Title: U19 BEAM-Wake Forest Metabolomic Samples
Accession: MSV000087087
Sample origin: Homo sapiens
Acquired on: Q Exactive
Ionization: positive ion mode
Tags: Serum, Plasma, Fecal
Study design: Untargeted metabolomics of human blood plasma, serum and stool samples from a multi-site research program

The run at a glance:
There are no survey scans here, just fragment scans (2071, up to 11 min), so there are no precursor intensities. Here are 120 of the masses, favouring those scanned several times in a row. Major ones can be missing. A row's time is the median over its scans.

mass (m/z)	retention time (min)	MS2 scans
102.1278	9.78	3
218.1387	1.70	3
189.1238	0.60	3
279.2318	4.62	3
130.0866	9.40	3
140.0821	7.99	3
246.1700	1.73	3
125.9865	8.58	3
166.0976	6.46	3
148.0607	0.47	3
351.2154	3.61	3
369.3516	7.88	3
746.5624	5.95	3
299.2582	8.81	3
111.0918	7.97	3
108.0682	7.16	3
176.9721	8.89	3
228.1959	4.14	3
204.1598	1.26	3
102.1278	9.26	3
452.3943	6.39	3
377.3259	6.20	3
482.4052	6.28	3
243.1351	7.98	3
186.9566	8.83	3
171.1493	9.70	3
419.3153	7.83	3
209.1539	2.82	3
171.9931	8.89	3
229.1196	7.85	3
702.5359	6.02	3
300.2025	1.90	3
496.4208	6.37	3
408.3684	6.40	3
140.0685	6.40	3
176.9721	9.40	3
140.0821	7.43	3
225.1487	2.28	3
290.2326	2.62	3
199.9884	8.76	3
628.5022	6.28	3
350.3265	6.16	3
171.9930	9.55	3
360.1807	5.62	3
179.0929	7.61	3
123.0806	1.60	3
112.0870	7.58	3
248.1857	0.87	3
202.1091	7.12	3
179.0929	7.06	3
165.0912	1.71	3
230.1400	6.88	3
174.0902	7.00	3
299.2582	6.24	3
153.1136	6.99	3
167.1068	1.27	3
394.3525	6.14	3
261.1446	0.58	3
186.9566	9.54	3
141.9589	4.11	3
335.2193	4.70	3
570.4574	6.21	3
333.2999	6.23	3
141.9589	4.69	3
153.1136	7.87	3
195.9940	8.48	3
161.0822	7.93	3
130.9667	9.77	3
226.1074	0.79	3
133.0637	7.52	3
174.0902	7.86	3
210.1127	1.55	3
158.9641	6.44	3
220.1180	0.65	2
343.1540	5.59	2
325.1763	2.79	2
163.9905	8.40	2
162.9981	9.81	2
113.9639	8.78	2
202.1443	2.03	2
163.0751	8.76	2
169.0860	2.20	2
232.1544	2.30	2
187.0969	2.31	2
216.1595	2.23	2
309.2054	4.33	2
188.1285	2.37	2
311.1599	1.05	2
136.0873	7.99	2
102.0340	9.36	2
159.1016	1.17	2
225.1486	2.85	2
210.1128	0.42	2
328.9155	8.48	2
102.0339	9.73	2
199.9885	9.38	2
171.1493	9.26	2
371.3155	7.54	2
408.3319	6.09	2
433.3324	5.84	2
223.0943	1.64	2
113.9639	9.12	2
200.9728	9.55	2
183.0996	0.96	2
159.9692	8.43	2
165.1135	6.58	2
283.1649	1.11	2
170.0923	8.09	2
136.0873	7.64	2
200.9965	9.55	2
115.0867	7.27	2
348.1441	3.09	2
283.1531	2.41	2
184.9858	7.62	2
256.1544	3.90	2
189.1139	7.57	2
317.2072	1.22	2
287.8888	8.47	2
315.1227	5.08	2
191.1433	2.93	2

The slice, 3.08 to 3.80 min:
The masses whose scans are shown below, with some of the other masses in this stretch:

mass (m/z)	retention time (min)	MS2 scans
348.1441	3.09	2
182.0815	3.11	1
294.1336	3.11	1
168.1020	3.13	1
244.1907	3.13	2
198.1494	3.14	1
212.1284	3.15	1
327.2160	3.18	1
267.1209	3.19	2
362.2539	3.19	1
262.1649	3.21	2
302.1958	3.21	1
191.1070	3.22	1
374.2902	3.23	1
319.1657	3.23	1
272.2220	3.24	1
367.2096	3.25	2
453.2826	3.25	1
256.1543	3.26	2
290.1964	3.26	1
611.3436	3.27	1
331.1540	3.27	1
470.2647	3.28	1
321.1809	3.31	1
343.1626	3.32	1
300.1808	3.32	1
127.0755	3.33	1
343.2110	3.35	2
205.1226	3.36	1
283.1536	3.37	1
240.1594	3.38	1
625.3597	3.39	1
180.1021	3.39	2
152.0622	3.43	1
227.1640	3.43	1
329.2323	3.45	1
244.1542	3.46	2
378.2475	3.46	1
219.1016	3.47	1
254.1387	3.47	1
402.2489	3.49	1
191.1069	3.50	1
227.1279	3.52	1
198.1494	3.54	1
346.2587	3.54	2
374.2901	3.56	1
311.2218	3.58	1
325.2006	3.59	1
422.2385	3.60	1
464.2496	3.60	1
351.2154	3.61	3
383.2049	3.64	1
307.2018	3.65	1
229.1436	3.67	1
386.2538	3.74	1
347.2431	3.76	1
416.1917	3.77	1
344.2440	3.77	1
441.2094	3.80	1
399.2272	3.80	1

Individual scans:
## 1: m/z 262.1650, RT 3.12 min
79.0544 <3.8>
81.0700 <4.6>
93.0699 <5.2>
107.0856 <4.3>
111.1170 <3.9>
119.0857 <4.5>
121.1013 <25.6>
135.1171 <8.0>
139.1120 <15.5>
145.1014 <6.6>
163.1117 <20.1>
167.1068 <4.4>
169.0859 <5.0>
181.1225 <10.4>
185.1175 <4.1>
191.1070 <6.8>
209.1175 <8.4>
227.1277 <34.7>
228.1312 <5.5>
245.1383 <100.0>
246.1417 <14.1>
Composition C12H24NO5+; not identified further. Estimated probability 1.00.

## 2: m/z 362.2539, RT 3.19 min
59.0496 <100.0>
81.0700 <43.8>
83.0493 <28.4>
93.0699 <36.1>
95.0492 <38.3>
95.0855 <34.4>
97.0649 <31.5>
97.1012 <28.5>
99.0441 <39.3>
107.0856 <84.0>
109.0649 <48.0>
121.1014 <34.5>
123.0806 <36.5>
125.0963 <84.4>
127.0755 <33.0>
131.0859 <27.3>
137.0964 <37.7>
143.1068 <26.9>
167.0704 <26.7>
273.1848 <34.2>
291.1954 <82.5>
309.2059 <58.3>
Composition C18H36NO6+; not identified further. Estimated probability 1.00.

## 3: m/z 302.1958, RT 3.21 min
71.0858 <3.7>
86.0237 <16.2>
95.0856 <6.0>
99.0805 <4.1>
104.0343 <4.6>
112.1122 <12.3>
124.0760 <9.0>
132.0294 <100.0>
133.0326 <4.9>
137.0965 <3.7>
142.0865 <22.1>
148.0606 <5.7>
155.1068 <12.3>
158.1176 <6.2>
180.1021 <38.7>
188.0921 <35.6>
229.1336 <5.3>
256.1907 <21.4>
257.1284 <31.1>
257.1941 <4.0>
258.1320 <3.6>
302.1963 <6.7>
C15H28NO5+; most likely C15H27NO5 as [M+H]+. No structure assigned. Estimated probability 0.96. Class: Carboxylic acids and derivatives.

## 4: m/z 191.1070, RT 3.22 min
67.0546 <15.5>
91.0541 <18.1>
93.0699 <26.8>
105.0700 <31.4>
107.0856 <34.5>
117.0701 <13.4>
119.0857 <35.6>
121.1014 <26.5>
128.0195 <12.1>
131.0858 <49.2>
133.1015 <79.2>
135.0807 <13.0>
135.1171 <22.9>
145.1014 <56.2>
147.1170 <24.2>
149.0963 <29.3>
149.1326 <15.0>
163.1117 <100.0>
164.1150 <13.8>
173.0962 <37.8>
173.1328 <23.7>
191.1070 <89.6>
Assigned ions: 163.1117 C11H15O+, 133.1015 C10H13+. Composition C12H15O2+; not identified further. Estimated probability 0.99.

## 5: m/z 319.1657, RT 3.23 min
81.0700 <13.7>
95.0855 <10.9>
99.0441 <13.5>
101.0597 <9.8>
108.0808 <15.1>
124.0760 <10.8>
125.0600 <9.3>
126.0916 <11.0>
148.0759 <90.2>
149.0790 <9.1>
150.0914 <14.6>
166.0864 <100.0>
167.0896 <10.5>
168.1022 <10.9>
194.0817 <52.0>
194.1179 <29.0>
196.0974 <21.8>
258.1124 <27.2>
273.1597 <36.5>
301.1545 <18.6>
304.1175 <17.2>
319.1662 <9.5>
C17H23N2O4+; most likely C17H22N2O4 as [M+H]+. No structure assigned. Estimated probability 0.88.

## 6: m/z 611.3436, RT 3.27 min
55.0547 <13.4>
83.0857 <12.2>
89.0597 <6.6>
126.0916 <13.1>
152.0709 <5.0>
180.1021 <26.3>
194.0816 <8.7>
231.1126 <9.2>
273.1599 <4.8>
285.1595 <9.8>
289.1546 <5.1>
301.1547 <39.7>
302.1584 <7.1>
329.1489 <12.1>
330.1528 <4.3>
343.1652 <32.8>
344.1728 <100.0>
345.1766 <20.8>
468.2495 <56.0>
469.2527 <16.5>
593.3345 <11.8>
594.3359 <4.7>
Fragments: 468.2495 C26H34N3O5+, 343.1652 C19H23N2O4+, 301.1547 C17H21N2O3+, 180.1021 C10H14NO2+. C33H47N4O7+; most likely C33H46N4O7 as [M+H]+. No structure assigned. Estimated probability 0.97. Class: Tetrapyrroles and derivatives.

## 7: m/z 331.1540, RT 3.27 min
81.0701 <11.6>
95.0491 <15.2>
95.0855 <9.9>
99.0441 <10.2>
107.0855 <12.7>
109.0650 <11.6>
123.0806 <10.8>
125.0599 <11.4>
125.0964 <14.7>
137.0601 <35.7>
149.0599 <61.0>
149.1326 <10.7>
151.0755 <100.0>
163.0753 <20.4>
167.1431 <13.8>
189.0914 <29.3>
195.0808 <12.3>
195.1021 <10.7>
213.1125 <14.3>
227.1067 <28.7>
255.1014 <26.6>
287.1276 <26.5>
Composition C19H23O5+; not identified further. Estimated probability 0.99.

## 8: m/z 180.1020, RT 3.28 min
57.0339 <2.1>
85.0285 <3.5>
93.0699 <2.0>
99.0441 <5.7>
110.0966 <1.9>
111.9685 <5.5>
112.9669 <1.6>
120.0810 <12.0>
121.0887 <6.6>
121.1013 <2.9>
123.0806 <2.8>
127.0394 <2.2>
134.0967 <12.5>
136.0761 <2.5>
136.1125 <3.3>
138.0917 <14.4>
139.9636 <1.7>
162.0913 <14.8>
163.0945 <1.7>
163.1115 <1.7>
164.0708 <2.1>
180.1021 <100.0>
Assigned ions: 162.0913 C10H12NO+, 138.0917 C8H12NO+, 134.0967 C9H12N+, 120.0810 C8H10N+. Composition C10H14NO2+; not identified further. May be an in-source fragment. Estimated probability 0.99.

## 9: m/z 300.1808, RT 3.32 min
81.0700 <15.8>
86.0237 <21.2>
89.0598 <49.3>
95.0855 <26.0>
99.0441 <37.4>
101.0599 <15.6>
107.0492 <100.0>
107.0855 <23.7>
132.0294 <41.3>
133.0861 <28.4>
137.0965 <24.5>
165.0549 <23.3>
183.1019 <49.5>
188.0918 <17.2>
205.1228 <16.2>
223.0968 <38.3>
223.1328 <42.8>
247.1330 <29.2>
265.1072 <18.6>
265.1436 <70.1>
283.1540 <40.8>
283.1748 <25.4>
Composition C15H26NO5+; not identified further. Estimated probability 1.00.

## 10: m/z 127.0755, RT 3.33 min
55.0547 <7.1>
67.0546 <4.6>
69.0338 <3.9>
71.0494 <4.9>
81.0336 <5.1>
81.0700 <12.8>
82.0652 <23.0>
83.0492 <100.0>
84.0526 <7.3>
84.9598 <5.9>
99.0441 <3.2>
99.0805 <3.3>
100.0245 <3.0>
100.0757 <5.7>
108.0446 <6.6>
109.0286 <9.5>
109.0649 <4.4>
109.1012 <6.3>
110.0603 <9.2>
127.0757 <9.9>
Peaks explained: 83.0492 C5H7O+, 81.0700 C6H9+, 81.0336 C5H5O+, 55.0547 C4H7+. Composition C7H11O2+; not identified further. Estimated probability 1.00.

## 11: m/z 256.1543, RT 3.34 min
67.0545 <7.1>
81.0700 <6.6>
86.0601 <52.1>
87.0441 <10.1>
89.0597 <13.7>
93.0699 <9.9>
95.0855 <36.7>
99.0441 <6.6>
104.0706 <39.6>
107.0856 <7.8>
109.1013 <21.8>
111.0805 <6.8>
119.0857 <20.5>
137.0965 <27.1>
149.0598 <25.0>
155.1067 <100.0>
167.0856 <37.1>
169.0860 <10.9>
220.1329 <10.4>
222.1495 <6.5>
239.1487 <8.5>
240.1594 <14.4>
Best ion formula, uncertain: C13H22NO4+. Estimated probability 0.81.

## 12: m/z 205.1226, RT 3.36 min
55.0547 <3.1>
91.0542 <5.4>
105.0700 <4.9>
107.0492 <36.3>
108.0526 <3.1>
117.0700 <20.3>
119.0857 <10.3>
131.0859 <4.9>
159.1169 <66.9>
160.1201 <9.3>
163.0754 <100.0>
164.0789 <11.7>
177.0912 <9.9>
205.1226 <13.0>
Fragments: 163.0754 C10H11O2+, 159.1169 C12H15+. Composition C13H17O2+; not identified further. Estimated probability 1.00. Class: Phenylpropanoic acids.

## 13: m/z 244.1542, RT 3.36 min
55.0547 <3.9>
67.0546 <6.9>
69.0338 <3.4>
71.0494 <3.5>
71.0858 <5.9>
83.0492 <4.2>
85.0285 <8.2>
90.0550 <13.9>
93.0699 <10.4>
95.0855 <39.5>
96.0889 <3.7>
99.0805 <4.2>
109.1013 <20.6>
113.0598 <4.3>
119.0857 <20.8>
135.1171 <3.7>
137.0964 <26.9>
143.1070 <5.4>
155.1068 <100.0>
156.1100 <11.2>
Assigned ions: 155.1068 C9H15O2+, 95.0855 C7H11+. Composition C12H22NO4+; not identified further. Estimated probability 1.00.

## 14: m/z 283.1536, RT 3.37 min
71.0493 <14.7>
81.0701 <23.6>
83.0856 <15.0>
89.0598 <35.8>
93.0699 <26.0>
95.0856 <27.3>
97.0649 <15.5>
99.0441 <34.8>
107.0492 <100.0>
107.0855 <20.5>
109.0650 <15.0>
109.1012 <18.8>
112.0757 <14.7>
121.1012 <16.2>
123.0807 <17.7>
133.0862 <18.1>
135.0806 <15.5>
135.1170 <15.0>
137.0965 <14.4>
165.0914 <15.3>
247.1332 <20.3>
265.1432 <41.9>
Assigned ions: 265.1432 C15H21O4+, 107.0492 C7H7O+. Composition C15H23O5+; not identified further. Estimated probability 1.00.

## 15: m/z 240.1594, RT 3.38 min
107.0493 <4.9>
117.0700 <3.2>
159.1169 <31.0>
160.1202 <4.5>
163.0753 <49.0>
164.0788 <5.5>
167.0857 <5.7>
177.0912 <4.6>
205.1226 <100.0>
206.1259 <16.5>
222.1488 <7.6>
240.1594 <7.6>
Fragments: 222.1488 C13H20NO2+, 205.1226 C13H17O2+, 163.0753 C10H11O2+, 159.1169 C12H15+. Composition C13H22NO3+; not identified further. Estimated probability 1.00. Class: Phenylpropanoic acids.

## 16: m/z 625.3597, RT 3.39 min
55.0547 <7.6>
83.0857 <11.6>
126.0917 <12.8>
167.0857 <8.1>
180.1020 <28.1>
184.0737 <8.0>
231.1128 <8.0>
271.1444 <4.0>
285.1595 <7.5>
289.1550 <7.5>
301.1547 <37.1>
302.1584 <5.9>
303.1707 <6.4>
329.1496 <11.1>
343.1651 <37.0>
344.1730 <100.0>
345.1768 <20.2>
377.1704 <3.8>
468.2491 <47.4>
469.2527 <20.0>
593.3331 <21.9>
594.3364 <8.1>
Assigned product ions: 468.2491 C26H34N3O5+, 343.1651 C19H23N2O4+, 301.1547 C17H21N2O3+, 180.1020 C10H14NO2+. C34H49N4O7+; most likely C34H48N4O7 as [M+H]+. No structure assigned. Estimated probability 0.96. Class: Tetrapyrroles and derivatives.

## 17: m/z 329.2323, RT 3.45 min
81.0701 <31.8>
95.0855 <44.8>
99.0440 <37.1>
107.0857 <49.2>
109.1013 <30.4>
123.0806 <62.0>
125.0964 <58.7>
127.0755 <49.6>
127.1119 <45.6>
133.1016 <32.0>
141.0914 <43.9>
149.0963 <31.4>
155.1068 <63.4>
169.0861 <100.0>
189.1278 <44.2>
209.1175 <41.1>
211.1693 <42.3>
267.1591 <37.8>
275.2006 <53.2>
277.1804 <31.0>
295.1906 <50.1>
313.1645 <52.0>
Peaks explained: 169.0861 C9H13O3+, 155.1068 C9H15O2+, 123.0806 C8H11O+. Best ion formula, uncertain: C18H33O5+. Estimated probability 0.87.

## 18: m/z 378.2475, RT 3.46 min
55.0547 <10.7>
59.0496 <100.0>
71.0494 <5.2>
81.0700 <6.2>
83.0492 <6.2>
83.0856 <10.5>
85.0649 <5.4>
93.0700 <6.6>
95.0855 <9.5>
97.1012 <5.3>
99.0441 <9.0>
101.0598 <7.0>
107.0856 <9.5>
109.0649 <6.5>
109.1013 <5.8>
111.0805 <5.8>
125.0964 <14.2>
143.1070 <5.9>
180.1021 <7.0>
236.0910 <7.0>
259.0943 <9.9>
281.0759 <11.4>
Fragment formulas: 125.0964 C8H13O+, 59.0496 C3H7O+, 55.0547 C4H7+. C18H36NO7+; most likely C18H32O7 as [M+NH4]+. No structure assigned. Estimated probability 0.96.

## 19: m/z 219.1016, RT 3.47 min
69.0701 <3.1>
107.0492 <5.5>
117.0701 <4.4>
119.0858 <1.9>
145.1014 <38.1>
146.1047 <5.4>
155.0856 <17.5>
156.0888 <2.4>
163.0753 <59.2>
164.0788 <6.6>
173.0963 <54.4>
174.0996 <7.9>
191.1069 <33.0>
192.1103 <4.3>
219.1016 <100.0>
Composition C13H15O3+; not identified further. Estimated probability 1.00. Class: Phenylpropanoic acids.

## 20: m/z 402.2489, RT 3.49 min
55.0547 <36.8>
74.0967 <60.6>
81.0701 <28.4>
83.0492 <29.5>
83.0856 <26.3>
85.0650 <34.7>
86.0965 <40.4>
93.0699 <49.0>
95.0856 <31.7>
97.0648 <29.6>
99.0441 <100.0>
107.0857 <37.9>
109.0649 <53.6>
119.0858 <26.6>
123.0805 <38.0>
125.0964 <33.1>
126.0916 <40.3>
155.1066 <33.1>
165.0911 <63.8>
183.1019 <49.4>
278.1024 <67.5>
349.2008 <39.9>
Composition C20H36NO7+; not identified further. Estimated probability 0.91.

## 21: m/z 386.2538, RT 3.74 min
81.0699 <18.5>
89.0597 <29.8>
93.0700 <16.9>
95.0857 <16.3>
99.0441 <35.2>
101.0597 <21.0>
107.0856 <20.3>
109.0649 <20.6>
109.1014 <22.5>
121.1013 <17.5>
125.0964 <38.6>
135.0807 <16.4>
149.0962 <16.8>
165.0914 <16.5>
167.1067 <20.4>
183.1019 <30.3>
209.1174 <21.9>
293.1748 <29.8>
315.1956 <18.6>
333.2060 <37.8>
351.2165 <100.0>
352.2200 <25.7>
Assigned ions: 351.2165 C20H31O5+, 125.0964 C8H13O+. C20H36NO6+; most likely C20H32O6 as [M+NH4]+. No structure assigned. Estimated probability 0.96.

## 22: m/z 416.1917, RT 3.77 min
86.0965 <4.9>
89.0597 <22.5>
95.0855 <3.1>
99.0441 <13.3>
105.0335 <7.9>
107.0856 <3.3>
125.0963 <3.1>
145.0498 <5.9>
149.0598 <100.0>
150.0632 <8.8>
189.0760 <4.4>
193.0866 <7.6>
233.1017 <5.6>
C19H30NO9+; most likely C19H26O9 as [M+NH4]+. No structure assigned. Estimated probability 0.95. Class: Benzene and substituted derivatives.
Structure candidates for C19H26O9 [M+NH4]+, most likely first: O=C(CCC(=O)OCCOCCOC(=O)c1ccccc1)OCCOCCO (in silico), p=0.21; not listed, p=0.79

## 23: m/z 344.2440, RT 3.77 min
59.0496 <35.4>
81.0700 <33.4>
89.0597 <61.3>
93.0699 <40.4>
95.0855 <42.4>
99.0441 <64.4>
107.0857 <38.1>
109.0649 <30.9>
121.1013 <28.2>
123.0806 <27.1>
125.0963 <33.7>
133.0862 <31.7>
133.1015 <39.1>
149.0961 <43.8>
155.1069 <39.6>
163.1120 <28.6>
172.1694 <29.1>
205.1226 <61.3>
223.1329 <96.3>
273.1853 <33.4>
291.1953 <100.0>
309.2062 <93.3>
Composition C18H34NO5+; not identified further. Estimated probability 0.93.

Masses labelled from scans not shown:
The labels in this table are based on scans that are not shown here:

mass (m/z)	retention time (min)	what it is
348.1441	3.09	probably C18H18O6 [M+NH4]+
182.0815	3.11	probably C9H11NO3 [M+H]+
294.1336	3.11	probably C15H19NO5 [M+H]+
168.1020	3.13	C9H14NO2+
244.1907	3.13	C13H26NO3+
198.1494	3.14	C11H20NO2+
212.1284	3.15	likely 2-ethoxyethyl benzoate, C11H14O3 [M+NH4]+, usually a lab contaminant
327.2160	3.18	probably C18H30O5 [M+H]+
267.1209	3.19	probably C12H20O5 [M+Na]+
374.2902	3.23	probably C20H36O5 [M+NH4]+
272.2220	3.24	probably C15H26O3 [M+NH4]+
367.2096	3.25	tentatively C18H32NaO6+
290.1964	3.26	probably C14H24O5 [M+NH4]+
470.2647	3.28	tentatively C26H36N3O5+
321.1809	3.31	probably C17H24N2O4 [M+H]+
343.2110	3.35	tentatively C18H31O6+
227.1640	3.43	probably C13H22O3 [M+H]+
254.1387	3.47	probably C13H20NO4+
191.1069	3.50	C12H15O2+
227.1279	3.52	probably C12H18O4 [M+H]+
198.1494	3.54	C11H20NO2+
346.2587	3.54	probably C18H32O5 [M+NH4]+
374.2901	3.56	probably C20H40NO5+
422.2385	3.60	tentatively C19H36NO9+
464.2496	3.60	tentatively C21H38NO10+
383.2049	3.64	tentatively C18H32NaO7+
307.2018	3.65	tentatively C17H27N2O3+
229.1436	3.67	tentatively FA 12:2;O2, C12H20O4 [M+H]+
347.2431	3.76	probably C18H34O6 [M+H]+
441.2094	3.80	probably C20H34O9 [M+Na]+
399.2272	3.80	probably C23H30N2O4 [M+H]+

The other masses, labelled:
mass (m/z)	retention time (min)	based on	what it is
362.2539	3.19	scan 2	C18H36NO6+
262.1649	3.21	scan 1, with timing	probably [M+NH4]+ of the molecule that gives 267.1209 (C12H20O5)
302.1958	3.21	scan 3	probably C15H27NO5 [M+H]+
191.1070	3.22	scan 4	C12H15O2+
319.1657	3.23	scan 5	probably C17H22N2O4 [M+H]+
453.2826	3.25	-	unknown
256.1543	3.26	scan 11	tentatively C13H22NO4+
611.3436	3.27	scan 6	probably C33H46N4O7 [M+H]+
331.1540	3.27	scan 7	C19H23O5+
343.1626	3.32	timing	probably [M+Na]+ of the molecule that gives 321.1809 (C17H24N2O4)
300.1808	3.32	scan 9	C15H26NO5+
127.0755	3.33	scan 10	C7H11O2+
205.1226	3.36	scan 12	C13H17O2+
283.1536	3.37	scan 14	C15H23O5+
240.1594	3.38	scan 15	C13H22NO3+
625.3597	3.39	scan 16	probably C34H48N4O7 [M+H]+
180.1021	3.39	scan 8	C10H14NO2+
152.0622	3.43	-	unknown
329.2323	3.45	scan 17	tentatively C18H33O5+
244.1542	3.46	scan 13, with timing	probably [M+NH4]+ of the molecule that gives 227.1279 (C12H18O4)
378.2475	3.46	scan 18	probably C18H32O7 [M+NH4]+
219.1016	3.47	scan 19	C13H15O3+
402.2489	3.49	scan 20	C20H36NO7+
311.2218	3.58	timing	probably [M+H-H2O]+ of the molecule that gives 346.2587 (C18H32O5)
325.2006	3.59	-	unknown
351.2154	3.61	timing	probably [M+Na]+ of the molecule that gives 346.2587 (C18H32O5)
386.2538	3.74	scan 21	probably C20H32O6 [M+NH4]+
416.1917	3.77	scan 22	probably C19H26O9 [M+NH4]+
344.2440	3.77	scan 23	C18H34NO5+

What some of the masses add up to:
- At 3.19 min, 2 masses probably come from one molecule, C12H20O5: 267.1209 [M+Na]+ and 262.1649 [M+NH4]+.
- At 3.31 min, 2 masses probably come from one molecule, C17H24N2O4: 321.1809 [M+H]+ and 343.1626 [M+Na]+.
- At 3.52 min, 2 masses probably come from one molecule, C12H18O4: 227.1279 [M+H]+ and 244.1542 [M+NH4]+.
- At 3.54 min, 3 masses probably come from one molecule, C18H32O5: 346.2587 [M+NH4]+, 351.2154 [M+Na]+ and 311.2218 [M+H-H2O]+.